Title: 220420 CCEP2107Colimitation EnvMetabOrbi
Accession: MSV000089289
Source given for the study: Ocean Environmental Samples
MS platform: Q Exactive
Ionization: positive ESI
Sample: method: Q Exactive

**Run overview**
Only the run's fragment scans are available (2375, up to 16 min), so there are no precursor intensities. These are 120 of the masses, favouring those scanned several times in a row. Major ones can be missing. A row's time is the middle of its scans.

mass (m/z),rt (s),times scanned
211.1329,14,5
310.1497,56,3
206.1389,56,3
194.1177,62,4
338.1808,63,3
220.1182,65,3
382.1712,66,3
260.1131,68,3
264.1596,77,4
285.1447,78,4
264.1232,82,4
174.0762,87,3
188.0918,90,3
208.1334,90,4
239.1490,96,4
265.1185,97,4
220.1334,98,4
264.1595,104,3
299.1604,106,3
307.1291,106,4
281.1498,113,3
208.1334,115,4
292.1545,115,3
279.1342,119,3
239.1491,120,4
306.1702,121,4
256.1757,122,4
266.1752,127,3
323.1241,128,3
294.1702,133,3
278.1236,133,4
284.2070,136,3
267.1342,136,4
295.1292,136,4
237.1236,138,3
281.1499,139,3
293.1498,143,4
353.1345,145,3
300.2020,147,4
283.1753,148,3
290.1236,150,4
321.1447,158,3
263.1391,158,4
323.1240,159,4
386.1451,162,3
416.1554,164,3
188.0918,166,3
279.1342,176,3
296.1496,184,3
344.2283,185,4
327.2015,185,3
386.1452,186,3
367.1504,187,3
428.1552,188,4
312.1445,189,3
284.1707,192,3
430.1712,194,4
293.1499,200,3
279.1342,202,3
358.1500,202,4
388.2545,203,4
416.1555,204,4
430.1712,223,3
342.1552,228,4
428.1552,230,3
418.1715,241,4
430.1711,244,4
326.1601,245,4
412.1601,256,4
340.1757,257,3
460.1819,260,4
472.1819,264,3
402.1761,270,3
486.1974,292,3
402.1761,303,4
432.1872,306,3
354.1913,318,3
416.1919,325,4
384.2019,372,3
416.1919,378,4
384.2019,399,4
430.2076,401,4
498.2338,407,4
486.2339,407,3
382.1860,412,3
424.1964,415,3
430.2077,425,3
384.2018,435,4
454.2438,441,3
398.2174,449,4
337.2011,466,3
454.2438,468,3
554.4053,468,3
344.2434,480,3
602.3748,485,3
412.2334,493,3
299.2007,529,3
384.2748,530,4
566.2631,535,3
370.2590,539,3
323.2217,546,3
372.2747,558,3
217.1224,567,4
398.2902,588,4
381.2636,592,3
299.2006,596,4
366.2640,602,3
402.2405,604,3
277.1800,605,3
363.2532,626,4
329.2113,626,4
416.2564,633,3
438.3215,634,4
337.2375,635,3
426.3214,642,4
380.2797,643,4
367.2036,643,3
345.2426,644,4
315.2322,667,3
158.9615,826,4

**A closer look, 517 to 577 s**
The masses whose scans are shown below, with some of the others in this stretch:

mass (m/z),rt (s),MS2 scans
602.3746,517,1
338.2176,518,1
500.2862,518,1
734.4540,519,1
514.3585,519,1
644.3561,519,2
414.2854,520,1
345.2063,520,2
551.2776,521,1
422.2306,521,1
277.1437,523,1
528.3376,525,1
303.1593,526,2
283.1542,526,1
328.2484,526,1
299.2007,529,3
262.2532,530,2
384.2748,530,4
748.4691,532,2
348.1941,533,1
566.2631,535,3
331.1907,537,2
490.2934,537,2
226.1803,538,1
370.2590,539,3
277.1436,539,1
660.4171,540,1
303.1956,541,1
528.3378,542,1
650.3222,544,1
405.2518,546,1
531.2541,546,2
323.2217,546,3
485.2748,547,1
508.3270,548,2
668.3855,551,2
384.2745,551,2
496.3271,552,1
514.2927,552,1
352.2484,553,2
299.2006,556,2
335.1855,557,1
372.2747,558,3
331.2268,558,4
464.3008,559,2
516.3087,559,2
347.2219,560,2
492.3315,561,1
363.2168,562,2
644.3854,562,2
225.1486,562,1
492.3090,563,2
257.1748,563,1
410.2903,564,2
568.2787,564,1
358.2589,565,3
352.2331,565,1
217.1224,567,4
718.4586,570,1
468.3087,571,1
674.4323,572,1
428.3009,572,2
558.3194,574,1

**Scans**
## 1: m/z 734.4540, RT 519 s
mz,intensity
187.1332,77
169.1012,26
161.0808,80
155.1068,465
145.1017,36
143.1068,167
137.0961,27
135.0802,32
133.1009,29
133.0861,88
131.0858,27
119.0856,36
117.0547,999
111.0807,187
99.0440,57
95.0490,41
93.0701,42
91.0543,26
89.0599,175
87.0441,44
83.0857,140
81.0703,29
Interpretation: Ranked ion formulas (unconfirmed): C33H68NO16+, score 0.60. If right, neutral C33H64O16, [M+NH4]+. Under C33H68NO16+: fragments: 187.1332 C10H19O3+, 161.0808 C7H13O4+, 155.1068 C9H15O2+, 143.1068 C8H15O2+, 133.0861 C6H13O3+, 117.0547 C5H9O3+, 111.0807 C7H11O+, 99.0440 C5H7O2+, 95.0490 C6H7O+, 93.0701 C7H9+, 89.0599 C4H9O2+, 87.0441 C4H7O2+, 83.0857 C6H11+. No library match.

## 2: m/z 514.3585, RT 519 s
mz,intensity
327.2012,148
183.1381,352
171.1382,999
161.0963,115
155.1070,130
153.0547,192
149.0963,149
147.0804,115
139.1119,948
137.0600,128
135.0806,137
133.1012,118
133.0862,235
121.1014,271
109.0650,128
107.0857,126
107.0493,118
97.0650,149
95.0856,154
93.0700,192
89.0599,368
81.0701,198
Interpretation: Ranked ion formulas (unconfirmed): C24H52NO10+, score 0.58. If right, neutral C24H48O10, [M+NH4]+. Under C24H52NO10+: fragments: 327.2012 C14H31O8+, 183.1381 C11H19O2+, 171.1382 C10H19O2+, 161.0963 C11H13O+, 155.1070 C9H15O2+, 153.0547 C8H9O3+, 149.0963 C10H13O+, 147.0804 C10H11O+, 139.1119 C9H15O+, 137.0600 C8H9O2+, 135.0806 C9H11O+, 133.1012 C10H13+, 133.0862 C6H13O3+, 121.1014 C9H13+, 109.0650 C7H9O+, 107.0857 C8H11+, 107.0493 C7H7O+, 97.0650 C6H9O+, 95.0856 C7H11+, 93.0700 C7H9+, 89.0599 C4H9O2+, 81.0701 C6H9+. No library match.

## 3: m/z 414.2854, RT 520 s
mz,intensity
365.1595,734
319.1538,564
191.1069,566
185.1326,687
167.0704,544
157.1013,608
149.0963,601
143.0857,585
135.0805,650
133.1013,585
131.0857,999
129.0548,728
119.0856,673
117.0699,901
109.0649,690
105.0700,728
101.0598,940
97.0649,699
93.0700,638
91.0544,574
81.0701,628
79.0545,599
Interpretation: Likely formula C22H36O6 ([M+NH4]+, ion C22H40NO6+).
Peaks:
79.0545 C6H7+
81.0701 C6H9+
91.0544 C7H7+
93.0700 C7H9+
97.0649 C6H9O+
101.0598 C5H9O2+
105.0700 C8H9+
109.0649 C7H9O+
117.0699 C9H9+
119.0856 C9H11+
129.0548 C6H9O3+
131.0857 C10H11+
133.1013 C10H13+
135.0805 C9H11O+
143.0857 C11H11+
149.0963 C10H13O+
157.1013 C12H13+
167.0704 C9H11O3+
185.1326 C14H17+
191.1069 C12H15O2+

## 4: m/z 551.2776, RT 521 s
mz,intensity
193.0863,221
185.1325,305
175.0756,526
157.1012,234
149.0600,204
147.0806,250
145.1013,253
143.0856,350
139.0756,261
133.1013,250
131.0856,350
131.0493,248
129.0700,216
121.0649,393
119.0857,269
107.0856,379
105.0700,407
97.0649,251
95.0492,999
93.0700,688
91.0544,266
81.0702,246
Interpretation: Small ions: 157.1012 C12H13+, 145.1013 C11H13+, 143.0856 C11H11+, 139.0756 C8H11O2+, 133.1013 C10H13+, 131.0856 C10H11+, 129.0700 C10H9+, 121.0649 C8H9O+, 119.0857 C9H11+, 107.0856 C8H11+, 105.0700 C8H9+, 97.0649 C6H9O+, 95.0492 C6H7O+, 93.0700 C7H9+, 91.0544 C7H7+, 81.0702 C6H9+. Possible markers: 91.0544 (benzyl or tropylium). No formula scored well. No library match. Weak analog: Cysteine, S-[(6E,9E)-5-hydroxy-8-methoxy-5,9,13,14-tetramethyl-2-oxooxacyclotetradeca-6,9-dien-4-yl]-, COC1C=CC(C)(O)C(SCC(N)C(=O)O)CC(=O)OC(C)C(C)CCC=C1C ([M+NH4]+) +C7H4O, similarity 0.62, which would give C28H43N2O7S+.

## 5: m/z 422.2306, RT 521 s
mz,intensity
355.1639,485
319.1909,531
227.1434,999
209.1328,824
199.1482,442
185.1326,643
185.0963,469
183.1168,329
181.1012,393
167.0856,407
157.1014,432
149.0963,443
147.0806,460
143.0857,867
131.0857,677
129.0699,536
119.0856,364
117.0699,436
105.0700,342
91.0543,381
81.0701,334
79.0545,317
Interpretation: Ranked ion formulas (unconfirmed): C19H37NO7P+, score 0.51. Under C19H37NO7P+: assigned product ions: 319.1909 C19H27O4+, 227.1434 C16H19O+, 209.1328 C16H17+, 199.1482 C15H19+, 185.1326 C14H17+, 185.0963 C13H13O+, 183.1168 C14H15+, 181.1012 C14H13+, 167.0856 C13H11+, 157.1014 C12H13+, 149.0963 C10H13O+, 147.0806 C10H11O+, 143.0857 C11H11+, 131.0857 C10H11+, 129.0699 C10H9+, 119.0856 C9H11+, 117.0699 C9H9+, 105.0700 C8H9+, 91.0543 C7H7+, 81.0701 C6H9+, 79.0545 C6H7+. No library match.

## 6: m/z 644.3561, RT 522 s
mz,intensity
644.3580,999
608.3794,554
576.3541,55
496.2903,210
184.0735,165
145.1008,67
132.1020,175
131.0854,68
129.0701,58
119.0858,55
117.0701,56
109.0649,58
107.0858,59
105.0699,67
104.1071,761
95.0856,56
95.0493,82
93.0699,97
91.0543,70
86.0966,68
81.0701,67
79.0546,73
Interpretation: Losses from the precursor: HCl to 608.3794. Small ions: 132.1020 C6H14NO2+, 131.0854 C10H11+, 129.0701 C10H9+, 119.0858 C9H11+, 117.0701 C9H9+, 109.0649 C7H9O+, 107.0858 C8H11+, 105.0699 C8H9+, 104.1071 C5H14NO+, 95.0856 C7H11+, 95.0493 C6H7O+, 93.0699 C7H9+, 91.0543 C7H7+, 86.0966 C5H12N+, 81.0701 C6H9+, 79.0546 C6H7+. Possible markers: 104.1071 (choline). No formula scored well. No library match.

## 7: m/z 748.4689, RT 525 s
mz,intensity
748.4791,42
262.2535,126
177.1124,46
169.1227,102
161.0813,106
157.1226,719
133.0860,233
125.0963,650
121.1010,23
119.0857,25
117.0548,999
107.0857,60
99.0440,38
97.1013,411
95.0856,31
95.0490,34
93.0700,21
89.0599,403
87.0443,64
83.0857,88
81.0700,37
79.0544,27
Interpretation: Ranked ion formulas (unconfirmed): C34H70NO16+, score 0.57. If right, neutral C34H66O16, [M+NH4]+. Under C34H70NO16+: assigned ions: 262.2535 C18H32N+, 177.1124 C8H17O4+, 169.1227 C10H17O2+, 161.0813 C7H13O4+, 157.1226 C9H17O2+, 133.0860 C6H13O3+, 125.0963 C8H13O+, 117.0548 C5H9O3+, 107.0857 C8H11+, 97.1013 C7H13+, 89.0599 C4H9O2+, 87.0443 C4H7O2+, 83.0857 C6H11+. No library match.

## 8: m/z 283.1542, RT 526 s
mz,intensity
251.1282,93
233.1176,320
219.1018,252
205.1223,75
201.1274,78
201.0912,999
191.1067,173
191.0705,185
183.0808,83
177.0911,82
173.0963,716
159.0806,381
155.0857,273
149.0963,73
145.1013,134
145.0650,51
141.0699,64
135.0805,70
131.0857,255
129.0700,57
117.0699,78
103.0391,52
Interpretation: Likely formula C15H22O5 ([M+H]+, ion C15H23O5+).
Peaks:
103.0391 C4H7O3+
117.0699 C9H9+
129.0700 C10H9+
131.0857 C10H11+
135.0805 C9H11O+
141.0699 C11H9+
145.0650 C10H9O+
145.1013 C11H13+
149.0963 C10H13O+
155.0857 C12H11+
173.0963 C12H13O+
177.0911 C11H13O2+
183.0808 C13H11O+
191.1067 C12H15O2+
201.0912 C13H13O2+
201.1274 C14H17O+
205.1223 C13H17O2+
219.1018 C13H15O3+
233.1176 C14H17O3+
251.1282 C14H19O4+

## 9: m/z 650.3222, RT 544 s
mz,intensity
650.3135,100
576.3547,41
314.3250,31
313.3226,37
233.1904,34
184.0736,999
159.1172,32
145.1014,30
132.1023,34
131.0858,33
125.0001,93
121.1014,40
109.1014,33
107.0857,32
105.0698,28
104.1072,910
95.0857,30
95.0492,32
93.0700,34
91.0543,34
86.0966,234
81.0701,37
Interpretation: Small ions: 104.1072 C5H14NO+, 86.0966 C5H12N+. Possible markers: 104.1072 (choline). Ranked ion formulas (unconfirmed): C39H44N3O6+, score 0.50. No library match.

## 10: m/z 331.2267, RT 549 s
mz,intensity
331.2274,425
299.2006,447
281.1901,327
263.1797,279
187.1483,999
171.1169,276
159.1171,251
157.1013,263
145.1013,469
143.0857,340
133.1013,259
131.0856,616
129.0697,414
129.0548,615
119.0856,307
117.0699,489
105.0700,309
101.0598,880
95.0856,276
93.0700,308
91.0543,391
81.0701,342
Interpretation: Composition C21H31O3+; not identified further.
Peaks:
81.0701 C6H9+
91.0543 C7H7+
93.0700 C7H9+
95.0856 C7H11+
101.0598 C5H9O2+
105.0700 C8H9+
117.0699 C9H9+
119.0856 C9H11+
129.0548 C6H9O3+
129.0697 C10H9+
131.0856 C10H11+
133.1013 C10H13+
143.0857 C11H11+
145.1013 C11H13+
157.1013 C12H13+
159.1171 C12H15+
171.1169 C13H15+
187.1483 C14H19+
263.1797 C20H23+
281.1901 C20H25O+
299.2006 C20H27O2+
331.2274 precursor

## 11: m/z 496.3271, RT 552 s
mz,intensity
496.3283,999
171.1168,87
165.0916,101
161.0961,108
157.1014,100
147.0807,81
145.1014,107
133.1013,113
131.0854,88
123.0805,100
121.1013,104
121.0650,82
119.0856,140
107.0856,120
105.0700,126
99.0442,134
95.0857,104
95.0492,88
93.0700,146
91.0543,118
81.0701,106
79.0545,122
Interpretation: Composition C27H46NO7+; not identified further.
Peaks:
79.0545 C6H7+
81.0701 C6H9+
91.0543 C7H7+
93.0700 C7H9+
95.0492 C6H7O+
95.0857 C7H11+
99.0442 C5H7O2+
105.0700 C8H9+
107.0856 C8H11+
119.0856 C9H11+
121.0650 C8H9O+
121.1013 C9H13+
123.0805 C8H11O+
131.0854 C10H11+
133.1013 C10H13+
145.1014 C11H13+
147.0807 C10H11O+
157.1014 C12H13+
161.0961 C11H13O+
165.0916 C10H13O2+
171.1168 C13H15+
496.3283 precursor

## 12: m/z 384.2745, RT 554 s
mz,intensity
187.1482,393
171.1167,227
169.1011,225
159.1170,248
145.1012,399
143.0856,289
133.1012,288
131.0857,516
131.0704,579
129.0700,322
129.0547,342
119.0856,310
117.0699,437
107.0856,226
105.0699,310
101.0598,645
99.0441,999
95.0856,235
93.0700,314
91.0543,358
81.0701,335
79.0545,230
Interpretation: Composition C21H38NO5+; not identified further.
Peaks:
79.0545 C6H7+
81.0701 C6H9+
91.0543 C7H7+
93.0700 C7H9+
95.0856 C7H11+
99.0441 C5H7O2+
101.0598 C5H9O2+
105.0699 C8H9+
107.0856 C8H11+
117.0699 C9H9+
119.0856 C9H11+
129.0547 C6H9O3+
129.0700 C10H9+
131.0704 C6H11O3+
131.0857 C10H11+
133.1012 C10H13+
143.0856 C11H11+
145.1012 C11H13+
159.1170 C12H15+
169.1011 C13H13+
171.1167 C13H15+
187.1482 C14H19+

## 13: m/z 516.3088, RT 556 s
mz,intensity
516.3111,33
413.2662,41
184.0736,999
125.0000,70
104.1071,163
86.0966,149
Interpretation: Level 3: LPC 18:4 | C26H46NO7P | [M+H]+.
Peaks:
86.0966 C5H12N+
104.1071 C5H14NO+
125.0000 C2H6O4P+
184.0736 C5H15NO4P+
413.2662 C19H42O7P+
516.3111 precursor

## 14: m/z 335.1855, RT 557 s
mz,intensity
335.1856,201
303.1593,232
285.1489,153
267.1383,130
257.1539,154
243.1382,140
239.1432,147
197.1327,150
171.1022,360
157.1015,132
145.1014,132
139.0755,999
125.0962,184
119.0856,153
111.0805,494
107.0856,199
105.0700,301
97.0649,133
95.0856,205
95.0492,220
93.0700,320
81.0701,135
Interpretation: Composition C19H27O5+; not identified further.
Peaks:
81.0701 C6H9+
93.0700 C7H9+
95.0492 C6H7O+
95.0856 C7H11+
97.0649 C6H9O+
105.0700 C8H9+
107.0856 C8H11+
111.0805 C7H11O+
119.0856 C9H11+
125.0962 C8H13O+
139.0755 C8H11O2+
145.1014 C11H13+
157.1015 C12H13+
171.1022 C9H15O3+
197.1327 C15H17+
239.1432 C17H19O+
243.1382 C16H19O2+
257.1539 C17H21O2+
267.1383 C18H19O2+
285.1489 C18H21O3+
303.1593 C18H23O4+
335.1856 precursor

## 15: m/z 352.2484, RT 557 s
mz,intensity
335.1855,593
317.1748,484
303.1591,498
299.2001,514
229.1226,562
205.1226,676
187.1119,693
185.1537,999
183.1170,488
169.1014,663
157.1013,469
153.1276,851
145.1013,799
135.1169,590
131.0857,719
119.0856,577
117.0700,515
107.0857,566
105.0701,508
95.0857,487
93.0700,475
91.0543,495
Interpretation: Likely formula C20H30O4 ([M+NH4]+, ion C20H34NO4+).
Peaks:
91.0543 C7H7+
93.0700 C7H9+
95.0857 C7H11+
105.0701 C8H9+
107.0857 C8H11+
117.0700 C9H9+
119.0856 C9H11+
131.0857 C10H11+
135.1169 C10H15+
145.1013 C11H13+
153.1276 C10H17O+
157.1013 C12H13+
169.1014 C13H13+
183.1170 C14H15+
185.1537 C11H21O2+
187.1119 C13H15O+
205.1226 C13H17O2+
299.2001 C20H27O2+

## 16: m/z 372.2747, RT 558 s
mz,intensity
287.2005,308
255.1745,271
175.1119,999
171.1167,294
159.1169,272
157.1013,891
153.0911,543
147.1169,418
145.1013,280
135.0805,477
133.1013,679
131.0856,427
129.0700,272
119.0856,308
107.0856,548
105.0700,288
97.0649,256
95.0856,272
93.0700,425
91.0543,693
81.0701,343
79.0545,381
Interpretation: Likely formula C20H34O5 ([M+NH4]+, ion C20H38NO5+).
Peaks:
79.0545 C6H7+
81.0701 C6H9+
91.0543 C7H7+
93.0700 C7H9+
95.0856 C7H11+
97.0649 C6H9O+
105.0700 C8H9+
107.0856 C8H11+
119.0856 C9H11+
129.0700 C10H9+
131.0856 C10H11+
133.1013 C10H13+
135.0805 C9H11O+
145.1013 C11H13+
147.1169 C11H15+
153.0911 C9H13O2+
157.1013 C12H13+
159.1169 C12H15+
171.1167 C13H15+
175.1119 C12H15O+
255.1745 C18H23O+
287.2005 C19H27O2+

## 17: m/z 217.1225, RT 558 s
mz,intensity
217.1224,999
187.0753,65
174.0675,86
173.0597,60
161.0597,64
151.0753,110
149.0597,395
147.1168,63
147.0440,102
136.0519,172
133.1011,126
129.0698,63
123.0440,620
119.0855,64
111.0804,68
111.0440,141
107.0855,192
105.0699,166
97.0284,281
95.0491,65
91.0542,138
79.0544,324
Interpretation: Composition C14H17O2+; not identified further.
Peaks:
79.0544 C6H7+
91.0542 C7H7+
95.0491 C6H7O+
97.0284 C5H5O2+
105.0699 C8H9+
107.0855 C8H11+
111.0440 C6H7O2+
111.0804 C7H11O+
119.0855 C9H11+
123.0440 C7H7O2+
129.0698 C10H9+
133.1011 C10H13+
136.0519 C8H8O2+•
147.0440 C9H7O2+
147.1168 C11H15+
149.0597 C9H9O2+
151.0753 C9H11O2+
161.0597 C10H9O2+
173.0597 C11H9O2+
174.0675 C11H10O2+•
187.0753 C12H11O2+
217.1224 precursor

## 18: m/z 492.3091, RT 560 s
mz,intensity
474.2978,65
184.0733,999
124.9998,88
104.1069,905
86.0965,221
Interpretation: Fragments are those of a lysophosphatidylcholine. Mass fits LPC 16:2, C24H46NO7P, as [M+H]+.
Peaks:
86.0965 C5H12N+
104.1069 C5H14NO+
124.9998 C2H6O4P+
184.0733 C5H15NO4P+
474.2978 C24H45NO6P+

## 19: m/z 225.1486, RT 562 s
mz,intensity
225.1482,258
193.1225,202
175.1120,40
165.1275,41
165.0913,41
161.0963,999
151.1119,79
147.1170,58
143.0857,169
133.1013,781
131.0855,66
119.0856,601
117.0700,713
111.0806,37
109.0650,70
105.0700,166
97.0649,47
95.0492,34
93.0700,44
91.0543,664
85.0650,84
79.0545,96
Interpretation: Composition C13H21O3+; not identified further.
Peaks:
79.0545 C6H7+
85.0650 C5H9O+
91.0543 C7H7+
93.0700 C7H9+
97.0649 C6H9O+
105.0700 C8H9+
109.0650 C7H9O+
117.0700 C9H9+
119.0856 C9H11+
131.0855 C10H11+
133.1013 C10H13+
143.0857 C11H11+
147.1170 C11H15+
151.1119 C10H15O+
161.0963 C11H13O+
165.0913 C10H13O2+
165.1275 C11H17O+
175.1120 C12H15O+
193.1225 C12H17O2+
225.1482 precursor

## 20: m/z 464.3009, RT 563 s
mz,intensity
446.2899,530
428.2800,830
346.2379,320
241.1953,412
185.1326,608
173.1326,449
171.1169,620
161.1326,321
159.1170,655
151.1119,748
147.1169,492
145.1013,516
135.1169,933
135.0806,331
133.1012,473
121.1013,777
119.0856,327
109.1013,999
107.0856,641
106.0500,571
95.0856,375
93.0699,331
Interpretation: Composition C26H42NO6+; not identified further.
Peaks:
93.0699 C7H9+
95.0856 C7H11+
106.0500 C3H8NO3+
107.0856 C8H11+
109.1013 C8H13+
119.0856 C9H11+
121.1013 C9H13+
133.1012 C10H13+
135.0806 C9H11O+
135.1169 C10H15+
145.1013 C11H13+
147.1169 C11H15+
151.1119 C10H15O+
159.1170 C12H15+
161.1326 C12H17+
171.1169 C13H15+
173.1326 C13H17+
185.1326 C14H17+
241.1953 C18H25+
346.2379 C21H32NO3+
428.2800 C26H38NO4+
446.2899 C26H40NO5+

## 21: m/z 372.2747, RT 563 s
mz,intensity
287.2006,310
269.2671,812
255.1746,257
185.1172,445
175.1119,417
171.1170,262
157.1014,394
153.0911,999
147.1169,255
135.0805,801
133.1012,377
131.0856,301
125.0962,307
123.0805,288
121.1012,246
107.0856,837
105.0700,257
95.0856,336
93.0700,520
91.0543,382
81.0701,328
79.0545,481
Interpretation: Likely formula C20H34O5 ([M+NH4]+, ion C20H38NO5+).
Peaks:
79.0545 C6H7+
81.0701 C6H9+
91.0543 C7H7+
93.0700 C7H9+
95.0856 C7H11+
105.0700 C8H9+
107.0856 C8H11+
121.1012 C9H13+
123.0805 C8H11O+
125.0962 C8H13O+
131.0856 C10H11+
133.1012 C10H13+
135.0805 C9H11O+
147.1169 C11H15+
153.0911 C9H13O2+
157.1014 C12H13+
171.1170 C13H15+
175.1119 C12H15O+
185.1172 C10H17O3+
255.1746 C18H23O+
287.2006 C19H27O2+

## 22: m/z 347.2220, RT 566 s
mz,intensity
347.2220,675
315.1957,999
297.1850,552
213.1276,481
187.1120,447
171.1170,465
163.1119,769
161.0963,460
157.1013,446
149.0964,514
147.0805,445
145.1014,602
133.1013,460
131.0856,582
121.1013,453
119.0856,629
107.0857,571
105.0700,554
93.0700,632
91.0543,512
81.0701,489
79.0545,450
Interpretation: Likely formula C21H30O4 ([M+H]+, ion C21H31O4+).
Peaks:
79.0545 C6H7+
81.0701 C6H9+
91.0543 C7H7+
93.0700 C7H9+
105.0700 C8H9+
107.0857 C8H11+
119.0856 C9H11+
121.1013 C9H13+
131.0856 C10H11+
133.1013 C10H13+
145.1014 C11H13+
147.0805 C10H11O+
149.0964 C10H13O+
157.1013 C12H13+
161.0963 C11H13O+
163.1119 C11H15O+
171.1170 C13H15+
187.1120 C13H15O+
213.1276 C15H17O+
297.1850 C20H25O2+
315.1957 C20H27O3+
347.2220 precursor

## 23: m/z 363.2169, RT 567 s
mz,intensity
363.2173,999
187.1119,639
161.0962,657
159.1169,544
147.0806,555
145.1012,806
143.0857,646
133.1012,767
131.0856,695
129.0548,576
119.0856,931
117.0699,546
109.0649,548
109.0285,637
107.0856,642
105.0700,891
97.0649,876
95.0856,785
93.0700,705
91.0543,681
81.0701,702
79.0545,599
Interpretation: Likely formula C21H30O5 ([M+H]+, ion C21H31O5+).
Peaks:
79.0545 C6H7+
81.0701 C6H9+
91.0543 C7H7+
93.0700 C7H9+
95.0856 C7H11+
97.0649 C6H9O+
105.0700 C8H9+
107.0856 C8H11+
109.0285 C6H5O2+
109.0649 C7H9O+
117.0699 C9H9+
119.0856 C9H11+
129.0548 C6H9O3+
131.0856 C10H11+
133.1012 C10H13+
143.0857 C11H11+
145.1012 C11H13+
147.0806 C10H11O+
159.1169 C12H15+
161.0962 C11H13O+
187.1119 C13H15O+
363.2173 precursor

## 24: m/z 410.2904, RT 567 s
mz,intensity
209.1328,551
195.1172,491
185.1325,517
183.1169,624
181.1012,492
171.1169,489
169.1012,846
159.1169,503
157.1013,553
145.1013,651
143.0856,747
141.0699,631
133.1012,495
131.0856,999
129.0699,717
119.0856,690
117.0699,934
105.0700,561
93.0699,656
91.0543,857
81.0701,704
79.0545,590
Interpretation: Composition C23H40NO5+; not identified further.
Peaks:
79.0545 C6H7+
81.0701 C6H9+
91.0543 C7H7+
93.0699 C7H9+
105.0700 C8H9+
117.0699 C9H9+
119.0856 C9H11+
129.0699 C10H9+
131.0856 C10H11+
133.1012 C10H13+
141.0699 C11H9+
143.0856 C11H11+
145.1013 C11H13+
157.1013 C12H13+
159.1169 C12H15+
169.1012 C13H13+
171.1169 C13H15+
181.1012 C14H13+
183.1169 C14H15+
185.1325 C14H17+
195.1172 C15H15+
209.1328 C16H17+

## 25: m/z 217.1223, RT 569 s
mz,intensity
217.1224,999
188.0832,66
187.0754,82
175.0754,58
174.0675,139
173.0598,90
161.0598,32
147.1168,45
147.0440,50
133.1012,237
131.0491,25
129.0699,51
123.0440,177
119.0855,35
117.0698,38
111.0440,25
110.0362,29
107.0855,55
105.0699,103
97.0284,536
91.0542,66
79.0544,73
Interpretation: Composition C14H17O2+; not identified further.
Peaks:
79.0544 C6H7+
91.0542 C7H7+
97.0284 C5H5O2+
105.0699 C8H9+
107.0855 C8H11+
111.0440 C6H7O2+
117.0698 C9H9+
119.0855 C9H11+
123.0440 C7H7O2+
129.0699 C10H9+
131.0491 C9H7O+
133.1012 C10H13+
147.0440 C9H7O2+
147.1168 C11H15+
161.0598 C10H9O2+
173.0598 C11H9O2+
174.0675 C11H10O2+•
175.0754 C11H11O2+
187.0754 C12H11O2+
188.0832 C12H12O2+•
217.1224 precursor

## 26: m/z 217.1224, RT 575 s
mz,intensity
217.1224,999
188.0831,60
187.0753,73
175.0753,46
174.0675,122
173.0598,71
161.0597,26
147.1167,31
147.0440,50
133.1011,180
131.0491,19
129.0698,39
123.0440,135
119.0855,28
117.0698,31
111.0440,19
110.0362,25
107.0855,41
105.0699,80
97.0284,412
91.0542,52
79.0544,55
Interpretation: Composition C14H17O2+; not identified further.
Peaks:
79.0544 C6H7+
91.0542 C7H7+
97.0284 C5H5O2+
105.0699 C8H9+
107.0855 C8H11+
111.0440 C6H7O2+
117.0698 C9H9+
119.0855 C9H11+
123.0440 C7H7O2+
129.0698 C10H9+
131.0491 C9H7O+
133.1011 C10H13+
147.0440 C9H7O2+
147.1167 C11H15+
161.0597 C10H9O2+
173.0598 C11H9O2+
174.0675 C11H10O2+•
175.0753 C11H11O2+
187.0753 C12H11O2+
188.0831 C12H12O2+•
217.1224 precursor

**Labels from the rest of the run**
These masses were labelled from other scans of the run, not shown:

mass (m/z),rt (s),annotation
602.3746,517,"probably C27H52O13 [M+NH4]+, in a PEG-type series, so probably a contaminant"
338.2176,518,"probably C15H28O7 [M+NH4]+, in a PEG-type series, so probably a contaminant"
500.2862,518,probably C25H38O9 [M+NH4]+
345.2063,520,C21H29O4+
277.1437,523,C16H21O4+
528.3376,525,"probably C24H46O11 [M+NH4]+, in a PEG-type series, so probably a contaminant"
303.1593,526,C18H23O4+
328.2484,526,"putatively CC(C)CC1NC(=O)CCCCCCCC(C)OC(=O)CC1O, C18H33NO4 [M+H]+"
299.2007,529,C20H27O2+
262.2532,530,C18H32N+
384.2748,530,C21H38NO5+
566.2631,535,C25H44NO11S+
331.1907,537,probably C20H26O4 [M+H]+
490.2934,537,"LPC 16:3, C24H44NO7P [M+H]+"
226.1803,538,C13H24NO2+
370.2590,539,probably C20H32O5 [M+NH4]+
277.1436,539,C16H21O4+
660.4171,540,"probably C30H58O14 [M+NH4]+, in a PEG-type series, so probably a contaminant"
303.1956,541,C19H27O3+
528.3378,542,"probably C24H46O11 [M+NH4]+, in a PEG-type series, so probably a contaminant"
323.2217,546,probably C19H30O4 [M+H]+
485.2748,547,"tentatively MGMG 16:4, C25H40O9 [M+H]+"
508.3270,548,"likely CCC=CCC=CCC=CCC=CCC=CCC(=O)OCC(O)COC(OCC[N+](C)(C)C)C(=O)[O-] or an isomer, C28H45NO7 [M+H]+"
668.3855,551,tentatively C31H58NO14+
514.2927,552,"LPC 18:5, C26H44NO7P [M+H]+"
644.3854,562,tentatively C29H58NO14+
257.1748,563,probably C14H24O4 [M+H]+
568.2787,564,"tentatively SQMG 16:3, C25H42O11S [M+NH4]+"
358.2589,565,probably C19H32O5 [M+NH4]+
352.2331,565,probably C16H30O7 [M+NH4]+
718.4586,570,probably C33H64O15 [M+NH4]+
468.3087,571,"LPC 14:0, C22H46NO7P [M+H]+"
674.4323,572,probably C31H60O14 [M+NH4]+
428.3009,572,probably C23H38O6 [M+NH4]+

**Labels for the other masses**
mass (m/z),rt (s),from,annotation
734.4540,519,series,"probably a PEG-type polymer or detergent, in a series 44.026 Da apart in neutral mass"
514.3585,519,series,"probably a PEG-type polymer or detergent, in a series 44.026 Da apart in neutral mass"
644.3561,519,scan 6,no label
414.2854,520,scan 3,probably C22H36O6 [M+NH4]+
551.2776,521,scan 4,no label
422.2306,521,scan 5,no label
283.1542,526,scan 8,probably C15H22O5 [M+H]+
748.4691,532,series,"probably a PEG-type polymer or detergent, in a series 44.026 Da apart in neutral mass"
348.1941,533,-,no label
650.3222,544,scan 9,no label
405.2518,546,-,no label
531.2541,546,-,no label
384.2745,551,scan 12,C21H38NO5+
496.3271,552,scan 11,C27H46NO7+
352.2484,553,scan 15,probably C20H30O4 [M+NH4]+
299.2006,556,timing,probably [M+H-2H2O]+ of the molecule that gives 352.2484 (C20H30O4)
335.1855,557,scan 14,C19H27O5+
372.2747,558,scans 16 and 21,probably C20H34O5 [M+NH4]+
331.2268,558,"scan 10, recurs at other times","C21H31O3+ (perhaps background, or a peak's tail)"
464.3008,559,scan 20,C26H42NO6+
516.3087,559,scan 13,"LPC 18:4, C26H46NO7P [M+H]+"
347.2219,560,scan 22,probably C21H30O4 [M+H]+
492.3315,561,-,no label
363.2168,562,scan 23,probably C21H30O5 [M+H]+
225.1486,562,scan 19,C13H21O3+
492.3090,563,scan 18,"LPC 16:2, C24H46NO7P [M+H]+"
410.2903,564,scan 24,C23H40NO5+
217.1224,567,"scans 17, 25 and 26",C14H17O2+
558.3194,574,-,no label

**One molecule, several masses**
- At 553 s, 2 masses probably come from one molecule, C20H30O4: 352.2484 [M+NH4]+ and 299.2006 [M+H-2H2O]+.